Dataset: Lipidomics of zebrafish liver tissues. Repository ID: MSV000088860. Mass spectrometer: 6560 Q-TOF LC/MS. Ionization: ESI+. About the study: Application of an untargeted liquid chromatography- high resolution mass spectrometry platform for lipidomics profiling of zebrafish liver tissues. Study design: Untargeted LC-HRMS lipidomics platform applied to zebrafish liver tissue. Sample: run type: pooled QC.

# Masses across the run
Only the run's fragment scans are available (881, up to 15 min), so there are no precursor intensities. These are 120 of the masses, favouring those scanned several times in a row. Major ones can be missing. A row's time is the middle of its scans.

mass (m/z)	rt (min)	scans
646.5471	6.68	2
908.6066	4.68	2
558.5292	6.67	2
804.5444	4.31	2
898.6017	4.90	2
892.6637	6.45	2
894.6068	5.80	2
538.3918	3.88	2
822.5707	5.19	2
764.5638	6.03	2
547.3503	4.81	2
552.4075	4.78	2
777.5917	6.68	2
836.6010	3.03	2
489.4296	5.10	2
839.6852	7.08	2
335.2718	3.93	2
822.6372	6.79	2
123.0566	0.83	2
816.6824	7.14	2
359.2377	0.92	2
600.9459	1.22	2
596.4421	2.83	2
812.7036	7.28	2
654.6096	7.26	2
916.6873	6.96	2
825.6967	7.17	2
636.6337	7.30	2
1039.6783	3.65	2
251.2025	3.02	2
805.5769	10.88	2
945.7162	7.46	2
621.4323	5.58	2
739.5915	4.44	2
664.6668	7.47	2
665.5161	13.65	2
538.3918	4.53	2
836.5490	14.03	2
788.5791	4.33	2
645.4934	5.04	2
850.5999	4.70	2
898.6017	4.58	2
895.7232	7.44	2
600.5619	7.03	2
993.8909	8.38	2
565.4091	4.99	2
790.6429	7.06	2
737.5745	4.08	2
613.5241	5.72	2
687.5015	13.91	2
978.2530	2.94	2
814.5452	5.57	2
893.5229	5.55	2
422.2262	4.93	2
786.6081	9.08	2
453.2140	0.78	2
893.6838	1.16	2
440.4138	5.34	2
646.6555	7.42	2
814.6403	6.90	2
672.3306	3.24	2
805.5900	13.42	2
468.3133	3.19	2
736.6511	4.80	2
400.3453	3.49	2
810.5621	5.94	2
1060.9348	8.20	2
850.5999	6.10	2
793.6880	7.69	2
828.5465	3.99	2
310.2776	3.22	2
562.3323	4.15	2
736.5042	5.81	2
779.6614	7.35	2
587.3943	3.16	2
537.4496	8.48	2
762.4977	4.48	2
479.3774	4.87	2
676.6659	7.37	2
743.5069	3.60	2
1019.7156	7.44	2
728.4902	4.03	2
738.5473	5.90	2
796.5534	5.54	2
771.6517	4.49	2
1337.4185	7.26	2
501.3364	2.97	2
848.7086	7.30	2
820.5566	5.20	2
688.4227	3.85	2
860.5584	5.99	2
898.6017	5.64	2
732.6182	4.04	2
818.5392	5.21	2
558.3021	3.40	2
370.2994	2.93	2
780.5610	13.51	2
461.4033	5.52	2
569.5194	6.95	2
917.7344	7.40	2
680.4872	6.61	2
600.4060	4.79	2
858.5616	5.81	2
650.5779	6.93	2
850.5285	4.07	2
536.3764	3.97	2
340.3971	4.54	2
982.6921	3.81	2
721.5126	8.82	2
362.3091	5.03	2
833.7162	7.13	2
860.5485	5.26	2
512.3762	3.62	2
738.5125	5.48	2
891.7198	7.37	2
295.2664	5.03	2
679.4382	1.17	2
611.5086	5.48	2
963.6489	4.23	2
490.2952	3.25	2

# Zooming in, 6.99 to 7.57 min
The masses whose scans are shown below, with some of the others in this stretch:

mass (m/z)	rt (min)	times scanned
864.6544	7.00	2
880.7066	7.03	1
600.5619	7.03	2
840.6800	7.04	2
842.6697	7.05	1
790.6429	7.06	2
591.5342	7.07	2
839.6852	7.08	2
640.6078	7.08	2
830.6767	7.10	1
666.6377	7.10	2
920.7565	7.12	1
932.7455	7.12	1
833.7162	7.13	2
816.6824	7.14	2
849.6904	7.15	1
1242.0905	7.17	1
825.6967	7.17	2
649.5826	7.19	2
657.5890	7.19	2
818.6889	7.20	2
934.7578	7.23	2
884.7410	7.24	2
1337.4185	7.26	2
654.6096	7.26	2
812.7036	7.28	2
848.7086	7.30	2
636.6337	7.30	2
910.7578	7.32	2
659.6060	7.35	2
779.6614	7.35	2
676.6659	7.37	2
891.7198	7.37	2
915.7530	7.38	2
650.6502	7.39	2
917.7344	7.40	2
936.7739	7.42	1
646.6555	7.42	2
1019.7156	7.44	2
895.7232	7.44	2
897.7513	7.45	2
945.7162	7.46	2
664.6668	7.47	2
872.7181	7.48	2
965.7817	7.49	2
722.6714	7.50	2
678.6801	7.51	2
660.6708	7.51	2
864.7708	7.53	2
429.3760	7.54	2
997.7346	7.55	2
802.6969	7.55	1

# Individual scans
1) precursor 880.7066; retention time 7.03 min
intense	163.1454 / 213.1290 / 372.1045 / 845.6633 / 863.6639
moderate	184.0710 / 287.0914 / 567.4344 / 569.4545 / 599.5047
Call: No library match. Formula: undetermined. Neutral losses: H2O + NH3 to 845.6633.

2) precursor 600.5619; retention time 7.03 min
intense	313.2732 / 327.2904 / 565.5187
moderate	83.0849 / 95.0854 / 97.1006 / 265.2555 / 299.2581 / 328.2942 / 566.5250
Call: Lipid: DG 16:0_17:0 (C36H70O5, [M+NH4]+).
Peak formulas, by exact mass: 565.5187 = C36H69O4+ loss of H2O + NH3 | 327.2904 = C20H39O3+ | 313.2732 = C19H37O3+ | 299.2581 = C18H35O3+ | 97.1006 = C7H13+ | 95.0854 = C7H11+ | 83.0849 = C6H11+

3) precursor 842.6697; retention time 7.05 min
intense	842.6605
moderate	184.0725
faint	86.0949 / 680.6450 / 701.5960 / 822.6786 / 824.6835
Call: Lipid: PC 40:2 (C48H92NO8P, [M+H]+).
Peak formulas, by exact mass: 842.6605 = C48H93NO8P+ precursor | 184.0725 = C5H15NO4P+

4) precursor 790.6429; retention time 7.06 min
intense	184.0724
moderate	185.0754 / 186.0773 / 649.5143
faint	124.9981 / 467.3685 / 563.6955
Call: [M+H]+ of PC 36:0, C44H88NO8P (rule-based lipid annotation).
Peak formulas, by exact mass: 649.5143 = C36H74O7P+ | 184.0724 = C5H15NO4P+

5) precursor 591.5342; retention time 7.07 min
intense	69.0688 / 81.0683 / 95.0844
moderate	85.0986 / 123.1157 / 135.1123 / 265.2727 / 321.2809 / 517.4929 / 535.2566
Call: Best ion formula, uncertain: C36H72NaO4+. This scan alone may not settle the call.
Peak formulas, by exact mass: 517.4929 = C33H66NaO2+ loss of C3H6O2 | 123.1157 = C9H15+ | 95.0844 = C7H11+ | 69.0688 = C5H9+

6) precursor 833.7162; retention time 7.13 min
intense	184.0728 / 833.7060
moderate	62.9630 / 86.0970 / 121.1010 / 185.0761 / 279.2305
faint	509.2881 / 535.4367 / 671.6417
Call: Best ion formula, uncertain: C47H98N2O7P+. Likely class: Glycerophospholipids.
Peak formulas, by exact mass: 833.7060 = C47H98N2O7P+ precursor | 279.2305 = C18H31O2+ | 184.0728 = C5H15NO4P+ | 121.1010 = C9H13+ | 86.0970 = C5H12N+

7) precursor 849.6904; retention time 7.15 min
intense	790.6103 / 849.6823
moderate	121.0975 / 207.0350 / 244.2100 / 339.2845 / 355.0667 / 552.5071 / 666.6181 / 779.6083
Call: A weak lead: SM 43:2;O2, C48H95N2O6P, [M+Na]+.
Peak formulas, by exact mass: 849.6823 = C48H95N2NaO6P+ precursor | 790.6103 = C45H86NNaO6P+ loss of C3H9N | 552.5071 = C36H67NNaO+ | 339.2845 = C19H40NaO3+ | 121.0975 = C4H13N2O2+

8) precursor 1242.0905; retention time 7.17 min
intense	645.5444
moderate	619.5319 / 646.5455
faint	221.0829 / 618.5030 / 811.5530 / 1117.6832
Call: Best ion formula, uncertain: C78H145O10+. Another ion of the same compound would help confirm this. Much of the strong signal is not assigned to this ion.

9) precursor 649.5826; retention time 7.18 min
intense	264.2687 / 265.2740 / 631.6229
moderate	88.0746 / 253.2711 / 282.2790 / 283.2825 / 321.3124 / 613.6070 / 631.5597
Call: Best ion formula, uncertain: C41H77O5+. Another ion of the same compound would help confirm this. Much of the strong signal is not assigned to this ion.

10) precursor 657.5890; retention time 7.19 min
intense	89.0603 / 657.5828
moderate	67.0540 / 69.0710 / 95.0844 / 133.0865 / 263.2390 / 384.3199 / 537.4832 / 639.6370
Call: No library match. Formula: undetermined. Low-mass fragments fit 133.0865 C6H13O3+, 89.0603 C4H9O2+, 67.0540 C5H7+. Commonly read as 133.0865 (polyethylene glycol unit), 89.0603 (polyethylene glycol unit), though other structures fit.

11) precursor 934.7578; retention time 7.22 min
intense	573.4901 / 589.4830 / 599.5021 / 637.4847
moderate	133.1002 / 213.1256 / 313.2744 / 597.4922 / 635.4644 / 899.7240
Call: Best ion formula, uncertain: C57H101NNaO7+. Another ion of the same compound would help confirm this.
Peak formulas, by exact mass: 637.4847 = C41H65O5+ | 635.4644 = C39H64NaO5+ | 573.4901 = C37H65O4+ | 313.2744 = C19H37O3+ | 213.1256 = C13H18NaO+ | 133.1002 = C10H13+

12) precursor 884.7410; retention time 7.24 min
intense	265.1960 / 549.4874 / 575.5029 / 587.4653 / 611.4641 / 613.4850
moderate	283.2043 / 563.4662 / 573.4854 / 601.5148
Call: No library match. Formula: undetermined.

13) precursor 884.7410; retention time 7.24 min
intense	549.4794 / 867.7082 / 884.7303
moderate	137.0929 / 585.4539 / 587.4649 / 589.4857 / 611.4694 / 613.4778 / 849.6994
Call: Best ion formula, uncertain: C55H98NO7+.
Peak formulas, by exact mass: 884.7303 = C55H98NO7+ precursor | 867.7082 = C55H95O7+ loss of NH3 | 849.6994 = C55H93O6+ loss of H2O + NH3 | 613.4778 = C39H65O5+ | 611.4694 = C39H63O5+ | 589.4857 = C37H65O5+ | 587.4649 = C37H63O5+ | 585.4539 = C37H61O5+

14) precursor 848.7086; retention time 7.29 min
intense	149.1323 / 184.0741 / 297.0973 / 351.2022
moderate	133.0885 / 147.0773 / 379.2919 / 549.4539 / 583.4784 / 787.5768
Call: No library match. Formula: undetermined. Low-mass fragments fit 149.1323 C11H17+.

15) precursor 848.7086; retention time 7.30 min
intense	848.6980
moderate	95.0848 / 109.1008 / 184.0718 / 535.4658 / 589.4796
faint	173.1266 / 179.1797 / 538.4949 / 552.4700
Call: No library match. Formula: undetermined. Low-mass fragments fit 109.1008 C8H13+, 95.0848 C7H11+.

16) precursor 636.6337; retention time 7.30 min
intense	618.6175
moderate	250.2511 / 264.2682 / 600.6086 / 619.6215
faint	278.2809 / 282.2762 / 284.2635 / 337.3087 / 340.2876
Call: A weak lead: Cer 41:1;O2, C41H81NO3, [M+H]+.
Peak formulas, by exact mass: 618.6175 = C41H80NO2+ loss of H2O | 600.6086 = C41H78NO+ loss of 2 H2O | 337.3087 = C22H41O2+ | 264.2682 = C18H34N+ | 250.2511 = C17H32N+

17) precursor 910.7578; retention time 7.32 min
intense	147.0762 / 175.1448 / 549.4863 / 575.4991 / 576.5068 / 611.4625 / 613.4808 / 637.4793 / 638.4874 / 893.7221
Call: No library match. Formula: undetermined. Neutral losses: NH3 to 893.7221.

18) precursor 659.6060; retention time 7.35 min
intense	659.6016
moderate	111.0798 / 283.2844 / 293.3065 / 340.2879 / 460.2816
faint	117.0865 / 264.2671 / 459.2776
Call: Best ion formula, uncertain: C43H79O4+. This scan alone may not settle the call.

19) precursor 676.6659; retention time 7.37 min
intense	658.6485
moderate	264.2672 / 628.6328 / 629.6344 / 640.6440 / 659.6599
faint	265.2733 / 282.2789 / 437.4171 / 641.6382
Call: A weak lead: Cer 44:2;O2, C44H85NO3, [M+H]+.
Peak formulas, by exact mass: 658.6485 = C44H84NO2+ loss of H2O | 282.2789 = C18H36NO+ | 264.2672 = C18H34N+

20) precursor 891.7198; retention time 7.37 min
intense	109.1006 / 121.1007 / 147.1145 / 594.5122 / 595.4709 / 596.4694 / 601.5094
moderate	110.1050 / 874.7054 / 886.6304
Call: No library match. Formula: undetermined. Low-mass fragments fit 121.1007 C9H13+, 109.1006 C8H13+.

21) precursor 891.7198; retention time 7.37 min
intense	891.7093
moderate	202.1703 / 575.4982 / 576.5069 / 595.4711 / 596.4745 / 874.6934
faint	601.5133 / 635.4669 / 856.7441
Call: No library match. Formula: undetermined.

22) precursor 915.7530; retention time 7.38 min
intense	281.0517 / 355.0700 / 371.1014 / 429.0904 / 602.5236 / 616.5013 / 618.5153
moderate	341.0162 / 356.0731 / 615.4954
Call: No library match. Formula: undetermined.

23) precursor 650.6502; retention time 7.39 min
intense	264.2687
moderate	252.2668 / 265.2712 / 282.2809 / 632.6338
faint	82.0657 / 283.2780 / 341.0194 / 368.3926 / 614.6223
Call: [M+H]+ of Cer 18:1;O2/24:0, C42H83NO3 (rule-based lipid annotation).
Peak formulas, by exact mass: 632.6338 = C42H82NO2+ loss of H2O | 614.6223 = C42H80NO+ loss of 2 H2O | 264.2687 = C18H34N+ | 252.2668 = C17H34N+

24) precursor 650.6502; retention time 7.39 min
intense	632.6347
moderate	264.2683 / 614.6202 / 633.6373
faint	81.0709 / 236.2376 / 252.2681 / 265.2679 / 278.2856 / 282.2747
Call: A weak lead: Cer 42:1;O2, C42H83NO3, [M+H]+. This scan alone may not settle the call.
Peak formulas, by exact mass: 632.6347 = C42H82NO2+ loss of H2O | 614.6202 = C42H80NO+ loss of 2 H2O | 278.2856 = C19H36N+ | 264.2683 = C18H34N+ | 252.2681 = C17H34N+ | 81.0709 = C6H9+

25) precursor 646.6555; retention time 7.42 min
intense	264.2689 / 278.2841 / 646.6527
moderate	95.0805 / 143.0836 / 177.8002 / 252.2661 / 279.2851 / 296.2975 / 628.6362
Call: Best ion formula, uncertain: C43H84NO2+. This scan alone may not settle the call.
Peak formulas, by exact mass: 646.6527 = C43H84NO2+ precursor | 628.6362 = C43H82NO+ loss of H2O | 278.2841 = C19H36N+ | 264.2689 = C18H34N+

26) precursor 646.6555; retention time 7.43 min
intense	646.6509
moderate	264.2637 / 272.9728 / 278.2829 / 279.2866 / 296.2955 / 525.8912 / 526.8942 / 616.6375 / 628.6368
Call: A weak lead: Cer 43:1;O2, C43H85NO3, [M+H-H2O]+.
Peak formulas, by exact mass: 646.6509 = C43H84NO2+ precursor | 628.6368 = C43H82NO+ loss of H2O | 616.6375 = C42H82NO+ loss of CH2O | 296.2955 = C19H38NO+ | 278.2829 = C19H36N+

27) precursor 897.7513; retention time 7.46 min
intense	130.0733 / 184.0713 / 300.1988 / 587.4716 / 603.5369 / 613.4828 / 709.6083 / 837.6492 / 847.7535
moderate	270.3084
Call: Best ion formula, uncertain: C50H103N2NaO7P+. Another ion of the same compound would help confirm this.

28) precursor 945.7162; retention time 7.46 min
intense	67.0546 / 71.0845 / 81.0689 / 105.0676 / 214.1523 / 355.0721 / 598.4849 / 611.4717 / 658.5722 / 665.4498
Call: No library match. Formula: undetermined. Low-mass fragments fit 71.0845 C5H11+, 67.0546 C5H7+.

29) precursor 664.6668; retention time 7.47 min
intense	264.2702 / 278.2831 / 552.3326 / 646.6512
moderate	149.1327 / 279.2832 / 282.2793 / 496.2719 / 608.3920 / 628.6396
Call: Comes out with scan 26, and the two masses fit one molecule, C43H85NO3, as [M+H-H2O]+ there and [M+H]+ here. ceramide; Cer 43:1;O2; C43H85NO3; [M+H]+.
Peak formulas, by exact mass: 646.6512 = C43H84NO2+ loss of H2O | 628.6396 = C43H82NO+ loss of 2 H2O | 282.2793 = C18H36NO+ | 278.2831 = C19H36N+ | 149.1327 = C11H17+

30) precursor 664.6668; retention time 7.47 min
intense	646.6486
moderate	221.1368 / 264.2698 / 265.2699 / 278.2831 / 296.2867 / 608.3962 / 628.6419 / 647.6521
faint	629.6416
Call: Elutes with scan 26, and the two masses fit one molecule, C43H85NO3, as [M+H-H2O]+ there and [M+H]+ here. So this ion is probably C43H86NO3+.
Peak formulas, by exact mass: 646.6486 = C43H84NO2+ loss of H2O | 628.6419 = C43H82NO+ loss of 2 H2O | 278.2831 = C19H36N+ | 264.2698 = C18H34N+

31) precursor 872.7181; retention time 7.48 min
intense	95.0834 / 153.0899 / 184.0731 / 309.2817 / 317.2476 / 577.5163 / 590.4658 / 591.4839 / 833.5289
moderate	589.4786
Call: [M+H]+ of PC 42:1, C50H98NO8P (rule-based lipid annotation). Only the total of carbons and double bonds is known.
Peak formulas, by exact mass: 577.5163 = C37H69O4+ | 317.2476 = C21H33O2+ | 184.0731 = C5H15NO4P+ | 153.0899 = C9H13O2+

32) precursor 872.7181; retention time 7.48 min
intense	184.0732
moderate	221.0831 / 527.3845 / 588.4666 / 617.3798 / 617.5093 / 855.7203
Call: PC 42:1, C50H98NO8P, [M+H]+; phosphatidylcholine by its class-specific fragments.
Peak formulas, by exact mass: 527.3845 = C30H56O5P+ | 221.0831 = C15H11NO+• | 184.0732 = C5H15NO4P+

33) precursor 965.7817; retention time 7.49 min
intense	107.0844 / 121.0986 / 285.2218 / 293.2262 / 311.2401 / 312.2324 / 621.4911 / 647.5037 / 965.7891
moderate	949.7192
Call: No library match. Formula: undetermined.

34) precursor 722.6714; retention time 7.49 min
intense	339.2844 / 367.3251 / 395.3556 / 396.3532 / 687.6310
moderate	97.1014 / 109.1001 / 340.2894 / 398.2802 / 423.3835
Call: Ion formula C45H88NO5+; adduct and structure open. Likely class: Glycerolipids.
Peak formulas, by exact mass: 687.6310 = C45H83O4+ loss of H2O + NH3 | 423.3835 = C27H51O3+ | 395.3556 = C28H45N+• | 367.3251 = C26H41N+• | 109.1001 = C8H13+ | 97.1014 = C7H13+

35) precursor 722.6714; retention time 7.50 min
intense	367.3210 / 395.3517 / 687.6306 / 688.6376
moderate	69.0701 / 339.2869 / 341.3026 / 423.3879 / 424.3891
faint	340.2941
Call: diacylglycerol; DG 20:1_22:1; C45H84O5; [M+NH4]+. Chain lengths come from the fragments; sn-positions and double-bond positions are open.
Peak formulas, by exact mass: 688.6376 = C45H84O4+• | 687.6306 = C45H83O4+ loss of H2O + NH3 | 395.3517 = C25H47O3+ | 367.3210 = C23H43O3+ | 341.3026 = C21H41O3+ | 339.2869 = C21H39O3+ | 69.0701 = C5H9+

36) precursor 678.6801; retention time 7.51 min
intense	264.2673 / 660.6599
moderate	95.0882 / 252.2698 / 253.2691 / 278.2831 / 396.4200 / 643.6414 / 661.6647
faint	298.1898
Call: A weak lead: Cer 44:1;O2, C44H87NO3, [M+H]+.
Peak formulas, by exact mass: 643.6414 = C44H83O2+ loss of H2O + NH3 | 396.4200 = C26H54NO+ | 278.2831 = C19H36N+ | 264.2673 = C18H34N+ | 252.2698 = C17H34N+

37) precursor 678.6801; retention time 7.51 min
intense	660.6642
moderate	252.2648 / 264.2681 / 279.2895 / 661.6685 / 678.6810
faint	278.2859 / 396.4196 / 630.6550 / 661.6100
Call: A weak lead: Cer 44:1;O2, C44H87NO3, [M+H]+.
Peak formulas, by exact mass: 678.6810 = C44H88NO3+ precursor | 660.6642 = C44H86NO2+ loss of H2O | 396.4196 = C26H54NO+ | 264.2681 = C18H34N+

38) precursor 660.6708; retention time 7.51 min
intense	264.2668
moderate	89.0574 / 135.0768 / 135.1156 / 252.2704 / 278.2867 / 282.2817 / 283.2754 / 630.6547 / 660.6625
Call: Elutes with scan 36, and the two masses fit one molecule, C44H87NO3, as [M+H]+ there and [M+H-H2O]+ here. So this ion is probably C44H86NO2+.
Peak formulas, by exact mass: 660.6625 = C44H86NO2+ precursor | 630.6547 = C43H84NO+ loss of CH2O | 264.2668 = C18H34N+ | 135.1156 = C10H15+

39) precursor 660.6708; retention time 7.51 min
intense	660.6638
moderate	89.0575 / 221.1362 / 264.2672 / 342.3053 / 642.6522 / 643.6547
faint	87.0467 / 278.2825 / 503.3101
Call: Elutes with scan 36, and the two masses fit one molecule, C44H87NO3, as [M+H]+ there and [M+H-H2O]+ here. So this ion is probably C44H86NO2+.

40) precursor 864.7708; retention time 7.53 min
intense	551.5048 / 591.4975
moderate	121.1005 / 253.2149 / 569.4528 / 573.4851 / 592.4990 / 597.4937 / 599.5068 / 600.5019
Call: Best ion formula, uncertain: C53H102NO7+.
Peak formulas, by exact mass: 591.4975 = C37H67O5+ | 551.5048 = C35H67O4+ | 253.2149 = C16H29O2+ | 121.1005 = C9H13+

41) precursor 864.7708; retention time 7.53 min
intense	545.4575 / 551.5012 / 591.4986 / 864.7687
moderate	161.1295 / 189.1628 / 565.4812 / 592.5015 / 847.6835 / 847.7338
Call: Best ion formula, uncertain: C53H102NO7+.
Peak formulas, by exact mass: 864.7687 = C53H102NO7+ precursor | 847.7338 = C53H99O7+ loss of NH3 | 591.4986 = C37H67O5+ | 565.4812 = C35H65O5+ | 551.5012 = C35H67O4+ | 189.1628 = C14H21+

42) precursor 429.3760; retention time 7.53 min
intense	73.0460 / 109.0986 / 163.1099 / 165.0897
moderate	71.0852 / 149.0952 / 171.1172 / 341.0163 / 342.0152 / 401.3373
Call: Ion formula C29H49O2+; adduct and structure open. This scan alone may not settle the call.

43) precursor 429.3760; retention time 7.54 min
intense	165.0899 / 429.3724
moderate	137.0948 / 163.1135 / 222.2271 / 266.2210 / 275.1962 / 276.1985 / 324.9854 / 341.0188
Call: Best ion formula, uncertain: C29H49O2+.

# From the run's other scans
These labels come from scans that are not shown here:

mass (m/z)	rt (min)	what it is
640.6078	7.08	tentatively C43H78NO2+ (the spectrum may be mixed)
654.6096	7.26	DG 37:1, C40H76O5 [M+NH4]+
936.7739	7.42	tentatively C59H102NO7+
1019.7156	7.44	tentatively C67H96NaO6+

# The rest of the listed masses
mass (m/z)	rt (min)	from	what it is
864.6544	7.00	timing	probably [M+Na]+ of the molecule that gives 842.6697 (PC 40:2)
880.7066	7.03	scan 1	no label
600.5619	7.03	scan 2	DG 16:0_17:0, C36H70O5 [M+NH4]+
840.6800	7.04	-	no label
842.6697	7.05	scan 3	PC 40:2, C48H92NO8P [M+H]+
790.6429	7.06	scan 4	PC 36:0, C44H88NO8P [M+H]+
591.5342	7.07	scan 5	tentatively C36H72NaO4+
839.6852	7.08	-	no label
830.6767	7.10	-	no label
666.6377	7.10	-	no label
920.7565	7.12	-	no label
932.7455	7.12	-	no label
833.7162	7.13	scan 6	tentatively C47H98N2O7P+
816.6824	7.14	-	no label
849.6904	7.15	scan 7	tentatively SM 43:2;O2, C48H95N2O6P [M+Na]+
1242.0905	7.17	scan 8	tentatively C78H145O10+ (the spectrum may be mixed)
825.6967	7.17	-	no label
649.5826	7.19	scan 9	tentatively C41H77O5+ (the spectrum may be mixed)
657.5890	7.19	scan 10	no label
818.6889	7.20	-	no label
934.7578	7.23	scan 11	tentatively C57H101NNaO7+
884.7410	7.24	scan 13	tentatively C55H98NO7+
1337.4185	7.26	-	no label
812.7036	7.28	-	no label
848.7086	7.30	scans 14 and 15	no label
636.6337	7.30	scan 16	tentatively Cer 41:1;O2, C41H81NO3 [M+H]+
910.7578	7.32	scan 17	no label
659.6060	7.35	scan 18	tentatively C43H79O4+
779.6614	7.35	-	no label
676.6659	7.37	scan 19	tentatively Cer 44:2;O2, C44H85NO3 [M+H]+
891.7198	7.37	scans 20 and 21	no label
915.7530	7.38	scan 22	no label
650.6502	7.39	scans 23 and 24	Cer 18:1;O2/24:0, C42H83NO3 [M+H]+
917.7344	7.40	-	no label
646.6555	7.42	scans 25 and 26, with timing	probably [M+H-H2O]+ of the molecule that gives 664.6668 (Cer 43:1;O2)
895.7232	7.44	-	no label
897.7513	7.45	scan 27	tentatively C50H103N2NaO7P+
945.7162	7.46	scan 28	no label
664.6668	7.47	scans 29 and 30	Cer 43:1;O2, C43H85NO3 [M+H]+
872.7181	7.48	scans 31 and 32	PC 42:1, C50H98NO8P [M+H]+
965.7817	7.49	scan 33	no label
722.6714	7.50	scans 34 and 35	DG 20:1_22:1, C45H84O5 [M+NH4]+
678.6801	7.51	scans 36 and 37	tentatively Cer 44:1;O2, C44H87NO3 [M+H]+
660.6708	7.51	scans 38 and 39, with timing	probably [M+H-H2O]+ of the molecule that gives 678.6801 (tentatively Cer 44:1;O2)
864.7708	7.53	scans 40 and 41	tentatively C53H102NO7+
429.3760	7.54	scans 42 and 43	probably C29H49O2+
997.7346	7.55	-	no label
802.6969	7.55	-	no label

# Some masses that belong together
- At 7.05 min, 2 masses probably come from one molecule, PC 40:2 (C48H92NO8P): 842.6697 [M+H]+ and 864.6544 [M+Na]+.
- At 7.47 min, 2 masses probably come from one molecule, Cer 43:1;O2 (C43H85NO3): 664.6668 [M+H]+ and 646.6555 [M+H-H2O]+.
- At 7.51 min, 2 masses probably come from one molecule, tentatively Cer 44:1;O2 (C44H87NO3): 678.6801 [M+H]+ and 660.6708 [M+H-H2O]+.